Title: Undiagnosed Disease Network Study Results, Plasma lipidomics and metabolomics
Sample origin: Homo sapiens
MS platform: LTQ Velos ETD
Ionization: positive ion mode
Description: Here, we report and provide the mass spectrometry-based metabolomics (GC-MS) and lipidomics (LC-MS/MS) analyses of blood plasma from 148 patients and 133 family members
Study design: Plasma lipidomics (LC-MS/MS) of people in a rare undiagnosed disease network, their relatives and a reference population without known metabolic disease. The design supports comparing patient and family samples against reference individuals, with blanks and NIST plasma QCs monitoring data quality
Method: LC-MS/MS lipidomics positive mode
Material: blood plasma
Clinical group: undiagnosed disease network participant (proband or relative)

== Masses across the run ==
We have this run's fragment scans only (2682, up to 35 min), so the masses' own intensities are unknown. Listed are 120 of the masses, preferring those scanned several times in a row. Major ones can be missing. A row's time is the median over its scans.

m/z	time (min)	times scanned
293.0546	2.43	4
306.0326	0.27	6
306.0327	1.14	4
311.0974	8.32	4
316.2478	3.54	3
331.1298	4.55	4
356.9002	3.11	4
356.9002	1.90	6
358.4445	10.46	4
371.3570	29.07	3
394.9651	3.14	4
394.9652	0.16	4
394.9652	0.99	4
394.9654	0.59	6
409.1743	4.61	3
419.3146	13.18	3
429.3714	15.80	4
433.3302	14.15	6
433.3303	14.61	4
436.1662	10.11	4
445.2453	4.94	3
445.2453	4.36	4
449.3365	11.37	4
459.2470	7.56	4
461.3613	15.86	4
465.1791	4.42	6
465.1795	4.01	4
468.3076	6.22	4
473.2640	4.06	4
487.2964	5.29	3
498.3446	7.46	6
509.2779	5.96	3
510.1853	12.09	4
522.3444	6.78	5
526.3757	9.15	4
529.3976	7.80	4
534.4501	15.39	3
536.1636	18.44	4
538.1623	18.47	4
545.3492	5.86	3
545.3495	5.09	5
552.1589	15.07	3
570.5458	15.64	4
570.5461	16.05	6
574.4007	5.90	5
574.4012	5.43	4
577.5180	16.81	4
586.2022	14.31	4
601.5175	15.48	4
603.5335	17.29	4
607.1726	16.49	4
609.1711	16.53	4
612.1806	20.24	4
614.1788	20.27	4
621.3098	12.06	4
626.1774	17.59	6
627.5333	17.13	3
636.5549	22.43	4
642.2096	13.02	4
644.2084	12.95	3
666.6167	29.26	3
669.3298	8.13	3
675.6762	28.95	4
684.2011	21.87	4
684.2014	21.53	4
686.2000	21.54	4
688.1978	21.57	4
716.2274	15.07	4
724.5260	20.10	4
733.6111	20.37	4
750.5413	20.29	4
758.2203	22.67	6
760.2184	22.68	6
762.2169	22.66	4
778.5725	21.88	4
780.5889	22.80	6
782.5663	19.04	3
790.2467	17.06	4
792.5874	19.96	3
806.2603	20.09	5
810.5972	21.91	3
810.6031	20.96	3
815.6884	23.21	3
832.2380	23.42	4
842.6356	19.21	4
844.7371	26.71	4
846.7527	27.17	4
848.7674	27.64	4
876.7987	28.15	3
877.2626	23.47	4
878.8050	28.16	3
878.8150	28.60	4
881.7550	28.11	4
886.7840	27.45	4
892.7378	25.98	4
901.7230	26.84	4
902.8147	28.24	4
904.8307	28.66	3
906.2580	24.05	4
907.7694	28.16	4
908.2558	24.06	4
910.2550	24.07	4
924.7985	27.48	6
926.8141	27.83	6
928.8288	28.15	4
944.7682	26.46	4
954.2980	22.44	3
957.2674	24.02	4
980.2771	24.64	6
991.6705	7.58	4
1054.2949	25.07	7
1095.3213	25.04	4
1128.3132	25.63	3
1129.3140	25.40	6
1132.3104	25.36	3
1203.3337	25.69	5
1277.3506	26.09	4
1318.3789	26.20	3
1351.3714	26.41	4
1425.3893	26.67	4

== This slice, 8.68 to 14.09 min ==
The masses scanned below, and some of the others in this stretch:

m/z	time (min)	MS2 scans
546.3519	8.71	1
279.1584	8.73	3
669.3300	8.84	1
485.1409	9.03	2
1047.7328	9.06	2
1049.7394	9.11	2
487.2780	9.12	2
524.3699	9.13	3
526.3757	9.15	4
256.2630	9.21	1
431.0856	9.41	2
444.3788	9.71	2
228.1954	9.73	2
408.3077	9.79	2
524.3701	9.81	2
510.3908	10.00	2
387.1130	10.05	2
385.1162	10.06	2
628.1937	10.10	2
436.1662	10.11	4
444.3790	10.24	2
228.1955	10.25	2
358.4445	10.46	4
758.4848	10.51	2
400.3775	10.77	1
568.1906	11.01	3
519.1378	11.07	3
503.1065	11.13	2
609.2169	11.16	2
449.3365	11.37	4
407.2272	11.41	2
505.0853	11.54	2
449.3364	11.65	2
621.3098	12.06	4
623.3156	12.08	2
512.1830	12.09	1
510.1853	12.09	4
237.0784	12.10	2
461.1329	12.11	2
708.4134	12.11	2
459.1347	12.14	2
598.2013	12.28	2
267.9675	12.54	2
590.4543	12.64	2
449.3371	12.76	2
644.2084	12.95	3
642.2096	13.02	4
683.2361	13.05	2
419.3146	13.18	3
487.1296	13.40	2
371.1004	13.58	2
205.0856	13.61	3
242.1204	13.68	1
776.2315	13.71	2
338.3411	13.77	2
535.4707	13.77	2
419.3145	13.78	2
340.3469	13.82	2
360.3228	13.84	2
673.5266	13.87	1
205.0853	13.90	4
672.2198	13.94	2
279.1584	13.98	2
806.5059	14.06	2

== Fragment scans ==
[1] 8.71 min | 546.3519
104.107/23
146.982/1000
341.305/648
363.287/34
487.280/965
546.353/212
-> Probably LPC 18:0, C26H54NO7P, as [M+Na]+.
Annotated peaks:
m/z 146.982 C2H5NaO4P+
m/z 341.305 C21H41O3+
m/z 487.280 C23H45NaO7P+
m/z 546.353 C26H54NNaO7P+ precursor

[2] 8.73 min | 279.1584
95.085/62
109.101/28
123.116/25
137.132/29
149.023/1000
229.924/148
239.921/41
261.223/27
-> Tentatively Dibutyl phthalate, CCCCOC(=O)c1ccccc1C(=O)OCCCC or a related isomer (C16H22O4, [M+H]+). Class: Benzene and substituted derivatives.
Annotated peaks:
m/z 95.085 C7H11+
m/z 149.023 C8H5O3+

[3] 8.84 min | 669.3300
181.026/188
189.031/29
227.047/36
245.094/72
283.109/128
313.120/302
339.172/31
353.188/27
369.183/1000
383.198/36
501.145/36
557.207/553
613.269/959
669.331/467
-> Precursor loses C4H8 to 613.269. Tentative formulas, best first: C34H55O9P2+ 0.14.

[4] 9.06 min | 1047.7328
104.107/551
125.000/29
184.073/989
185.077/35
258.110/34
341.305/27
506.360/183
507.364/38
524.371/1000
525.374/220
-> Composition C52H109N2O14P2+; not identified further. Class: Glycerophospholipids.
Annotated peaks:
m/z 104.107 C5H14NO+
m/z 184.073 C5H15NO4P+

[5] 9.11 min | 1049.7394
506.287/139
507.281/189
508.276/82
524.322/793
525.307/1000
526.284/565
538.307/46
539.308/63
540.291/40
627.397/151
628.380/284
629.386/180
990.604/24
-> Tentative composition C52H109N2O14P2+. The selected precursor is its M+2 isotope peak.

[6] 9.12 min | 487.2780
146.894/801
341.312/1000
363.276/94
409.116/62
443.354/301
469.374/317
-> Tentative composition C23H45NaO7P+. This scan alone may not settle the call. Some main peaks are unassigned, so the spectrum may be mixed.

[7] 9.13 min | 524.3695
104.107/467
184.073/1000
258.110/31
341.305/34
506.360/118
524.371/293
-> Level 3: LPC 18:0 | C26H54NO7P | [M+H]+.
Annotated peaks:
m/z 104.107 C5H14NO+
m/z 184.073 C5H15NO4P+
m/z 506.360 C26H53NO6P+
m/z 524.371 C26H55NO7P+ precursor

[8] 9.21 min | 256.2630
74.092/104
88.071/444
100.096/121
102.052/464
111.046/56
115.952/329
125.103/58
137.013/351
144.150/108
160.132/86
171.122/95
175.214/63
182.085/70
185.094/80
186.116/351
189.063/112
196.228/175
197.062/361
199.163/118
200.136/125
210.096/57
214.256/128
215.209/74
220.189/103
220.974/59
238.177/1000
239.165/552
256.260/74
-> Tentative composition C16H34NO+. This scan alone may not settle the call. Some main peaks are unassigned, so the spectrum may be mixed.

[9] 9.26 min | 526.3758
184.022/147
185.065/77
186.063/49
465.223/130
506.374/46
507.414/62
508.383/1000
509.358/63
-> Tentative composition C26H55NO7P+. The selected precursor is its M+2 isotope peak.

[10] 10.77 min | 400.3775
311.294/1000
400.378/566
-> Composition C24H50NO3+; not identified further.
Annotated peaks:
m/z 311.294 C20H39O2+
m/z 400.378 C24H50NO3+ precursor

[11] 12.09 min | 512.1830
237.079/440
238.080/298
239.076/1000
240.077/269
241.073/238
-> Tentative formulas, best first: C26H30N3O6S+ 0.14.

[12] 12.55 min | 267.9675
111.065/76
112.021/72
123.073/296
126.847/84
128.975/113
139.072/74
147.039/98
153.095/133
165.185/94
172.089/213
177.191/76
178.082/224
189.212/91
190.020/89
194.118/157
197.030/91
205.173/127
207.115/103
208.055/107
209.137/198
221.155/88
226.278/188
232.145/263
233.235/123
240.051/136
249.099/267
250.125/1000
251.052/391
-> Reads as inorganic or metal-containing ion. This scan alone may not settle the call.

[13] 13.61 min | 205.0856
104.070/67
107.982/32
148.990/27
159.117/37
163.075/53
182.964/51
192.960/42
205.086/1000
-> Tentative composition C12H13O3+. This scan alone may not settle the call.

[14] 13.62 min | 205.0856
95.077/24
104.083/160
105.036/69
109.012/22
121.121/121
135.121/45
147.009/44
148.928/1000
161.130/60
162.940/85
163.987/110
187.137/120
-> Tentative composition C12H13O3+. This scan alone may not settle the call. Some main peaks are unassigned, so the spectrum may be mixed.

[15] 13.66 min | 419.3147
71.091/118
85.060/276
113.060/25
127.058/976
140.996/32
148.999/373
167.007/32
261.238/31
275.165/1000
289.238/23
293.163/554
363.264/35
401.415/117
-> Tentative composition C26H43O4+. Some main peaks are unassigned, so the spectrum may be mixed.

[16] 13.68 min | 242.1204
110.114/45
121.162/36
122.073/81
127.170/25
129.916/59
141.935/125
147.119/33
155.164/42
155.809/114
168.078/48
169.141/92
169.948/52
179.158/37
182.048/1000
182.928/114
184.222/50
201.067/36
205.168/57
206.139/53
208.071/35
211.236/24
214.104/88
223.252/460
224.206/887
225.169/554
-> Tentative composition C12H20NO2S+. This scan alone may not settle the call. Some main peaks are unassigned, so the spectrum may be mixed.

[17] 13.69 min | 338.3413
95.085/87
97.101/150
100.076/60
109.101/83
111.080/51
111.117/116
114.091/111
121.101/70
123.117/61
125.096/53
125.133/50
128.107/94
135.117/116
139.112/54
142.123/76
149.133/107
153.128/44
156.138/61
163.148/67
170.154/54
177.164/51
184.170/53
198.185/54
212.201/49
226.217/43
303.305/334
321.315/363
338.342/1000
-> Lipid FA 22:1 amide (C22H43NO, [M+H]+), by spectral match. Belongs to fatty acid amide.
Annotated peaks:
m/z 97.101 C7H13+
m/z 109.101 C8H13+
m/z 111.117 C8H15+
m/z 114.091 C6H12NO+
m/z 121.101 C9H13+
m/z 123.117 C9H15+
m/z 125.133 C9H17+
m/z 128.107 C7H14NO+
m/z 135.117 C10H15+
m/z 139.112 C9H15O+
m/z 142.123 C8H16NO+
m/z 149.133 C11H17+
m/z 153.128 C10H17O+
m/z 156.138 C9H18NO+
m/z 163.148 C12H19+
m/z 170.154 C10H20NO+
m/z 177.164 C13H21+
m/z 184.170 C11H22NO+
m/z 198.185 C12H24NO+
m/z 212.201 C13H26NO+
m/z 226.217 C14H28NO+
m/z 303.305 C22H39+
m/z 321.315 C22H41O+
m/z 338.342 C22H44NO+ precursor

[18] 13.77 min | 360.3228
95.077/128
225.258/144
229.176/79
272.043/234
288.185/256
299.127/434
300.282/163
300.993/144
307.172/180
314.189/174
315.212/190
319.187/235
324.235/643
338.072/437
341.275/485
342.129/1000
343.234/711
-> Comes out with scan 17, and together they fit one molecule, C22H43NO, as [M+H]+ there and [M+Na]+ here. The ion is then C22H43NNaO+.

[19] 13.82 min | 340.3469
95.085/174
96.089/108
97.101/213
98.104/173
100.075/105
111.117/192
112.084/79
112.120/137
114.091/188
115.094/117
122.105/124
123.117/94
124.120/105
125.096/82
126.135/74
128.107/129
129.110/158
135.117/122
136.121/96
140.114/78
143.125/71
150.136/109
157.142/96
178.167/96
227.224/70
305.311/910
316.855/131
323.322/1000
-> Tentative composition C22H44NO+. The selected precursor is its M+2 isotope peak.

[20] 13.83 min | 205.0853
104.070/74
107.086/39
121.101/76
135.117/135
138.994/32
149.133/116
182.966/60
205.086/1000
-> Composition C12H13O3+; not identified further. This scan alone may not settle the call.

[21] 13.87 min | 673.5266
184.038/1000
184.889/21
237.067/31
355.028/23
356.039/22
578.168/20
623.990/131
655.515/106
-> Tentative composition C37H74N2O6P+. Another ion of the same compound would help confirm this.

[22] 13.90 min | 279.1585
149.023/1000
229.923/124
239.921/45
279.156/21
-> C16H23O4+; most likely C16H22O4 as [M+H]+. No structure assigned. Class: Benzene and substituted derivatives.
Annotated peaks:
m/z 149.023 C8H5O3+
m/z 279.156 C16H23O4+ precursor

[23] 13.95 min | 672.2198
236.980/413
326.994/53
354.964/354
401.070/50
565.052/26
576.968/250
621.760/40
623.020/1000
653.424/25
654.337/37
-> Reads as siloxane background ion. This scan alone may not settle the call.

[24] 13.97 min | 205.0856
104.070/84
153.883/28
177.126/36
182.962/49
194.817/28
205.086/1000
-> Tentative composition C12H13O3+.

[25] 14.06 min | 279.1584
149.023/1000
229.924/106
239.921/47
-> C16H23O4+; most likely C16H22O4 as [M+H]+. No structure assigned. Class: Benzene and substituted derivatives. This scan alone may not settle the call.
Annotated peaks:
m/z 149.023 C8H5O3+
Possible structures for C16H22O4 [M+H]+ (probability):
Dibutyl phthalate, CCCCOC(=O)c1ccccc1C(=O)OCCCC 0.25
Diisobutyl phthalate, CC(C)COC(=O)c1ccccc1C(=O)OCC(C)C 0.05
Octyl hydrogen phthalate, CCCCCCCCOC(=O)c1ccccc1C(=O)O 0.04
none of these 0.66

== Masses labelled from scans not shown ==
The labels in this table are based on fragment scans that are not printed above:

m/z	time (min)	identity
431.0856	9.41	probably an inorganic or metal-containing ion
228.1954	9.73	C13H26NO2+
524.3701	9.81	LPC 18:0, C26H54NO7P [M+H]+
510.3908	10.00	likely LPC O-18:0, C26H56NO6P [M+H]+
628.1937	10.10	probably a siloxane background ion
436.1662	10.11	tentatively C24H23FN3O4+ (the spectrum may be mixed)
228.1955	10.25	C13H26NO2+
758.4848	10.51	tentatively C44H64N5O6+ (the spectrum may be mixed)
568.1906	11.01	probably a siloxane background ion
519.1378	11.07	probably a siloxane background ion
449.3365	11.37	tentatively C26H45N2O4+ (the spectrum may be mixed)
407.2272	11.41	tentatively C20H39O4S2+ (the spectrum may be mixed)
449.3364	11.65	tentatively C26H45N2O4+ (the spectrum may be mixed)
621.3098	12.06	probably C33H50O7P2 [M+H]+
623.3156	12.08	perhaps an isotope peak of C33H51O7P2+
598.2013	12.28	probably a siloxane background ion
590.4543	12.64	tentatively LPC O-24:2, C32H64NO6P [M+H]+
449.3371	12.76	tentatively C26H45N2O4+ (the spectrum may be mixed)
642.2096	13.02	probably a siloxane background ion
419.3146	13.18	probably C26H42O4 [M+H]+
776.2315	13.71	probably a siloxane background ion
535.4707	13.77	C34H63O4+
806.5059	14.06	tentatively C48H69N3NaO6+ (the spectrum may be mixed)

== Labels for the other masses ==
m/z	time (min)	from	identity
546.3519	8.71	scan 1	likely LPC 18:0, C26H54NO7P [M+Na]+
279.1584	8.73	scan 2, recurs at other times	tentatively Dibutyl phthalate or an isomer, C16H22O4 [M+H]+, usually a lab contaminant (perhaps background, or a peak's tail)
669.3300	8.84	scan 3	unlabelled
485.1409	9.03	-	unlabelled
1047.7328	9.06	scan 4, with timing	probably [2M+H]+ of the molecule that gives 524.3699 (LPC 18:0)
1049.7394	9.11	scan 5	perhaps an isotope peak of C52H109N2O14P2+
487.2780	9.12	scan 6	tentatively C23H45NaO7P+ (the spectrum may be mixed)
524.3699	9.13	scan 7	LPC 18:0, C26H54NO7P [M+H]+
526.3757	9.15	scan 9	perhaps an isotope peak of C26H55NO7P+
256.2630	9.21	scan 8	tentatively C16H34NO+ (the spectrum may be mixed)
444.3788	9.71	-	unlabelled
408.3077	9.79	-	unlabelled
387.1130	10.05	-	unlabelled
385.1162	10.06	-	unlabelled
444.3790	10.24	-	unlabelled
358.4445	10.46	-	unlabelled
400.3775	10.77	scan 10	C24H50NO3+
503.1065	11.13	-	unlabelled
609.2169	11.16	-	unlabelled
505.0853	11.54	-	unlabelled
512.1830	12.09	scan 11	unlabelled
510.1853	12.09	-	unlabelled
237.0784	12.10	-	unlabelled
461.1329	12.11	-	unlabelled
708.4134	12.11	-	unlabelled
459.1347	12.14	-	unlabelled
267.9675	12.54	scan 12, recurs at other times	probably an inorganic or metal-containing ion (perhaps background, or a peak's tail)
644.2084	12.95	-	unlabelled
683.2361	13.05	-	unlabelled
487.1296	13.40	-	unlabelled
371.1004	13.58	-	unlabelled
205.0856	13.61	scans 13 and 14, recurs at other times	tentatively C12H13O3+ (perhaps background, or a peak's tail)
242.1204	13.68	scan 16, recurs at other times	tentatively C12H20NO2S+ (the spectrum may be mixed) (perhaps background, or a peak's tail)
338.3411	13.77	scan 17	putatively FA 22:1 amide, C22H43NO [M+H]+, usually a lab contaminant
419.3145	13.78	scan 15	tentatively C26H43O4+ (the spectrum may be mixed)
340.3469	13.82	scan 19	perhaps an isotope peak of C22H44NO+
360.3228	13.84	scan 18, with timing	probably [M+Na]+ of the molecule that gives 338.3411 (putatively FA 22:1 amide), usually a lab contaminant
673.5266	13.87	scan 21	tentatively C37H74N2O6P+
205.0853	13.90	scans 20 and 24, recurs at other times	probably C12H13O3+ (perhaps background, or a peak's tail)
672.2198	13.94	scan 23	probably a siloxane background ion
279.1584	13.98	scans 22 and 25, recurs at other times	probably C16H22O4 [M+H]+ (perhaps background, or a peak's tail)

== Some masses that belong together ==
- At 9.13 min, 2 masses probably come from one molecule, LPC 18:0 (C26H54NO7P): 524.3699 [M+H]+ and 1047.7328 [2M+H]+.
- At 13.77 min, 2 masses probably come from one molecule, putatively FA 22:1 amide (C22H43NO), usually a lab contaminant: 338.3411 [M+H]+ and 360.3228 [M+Na]+.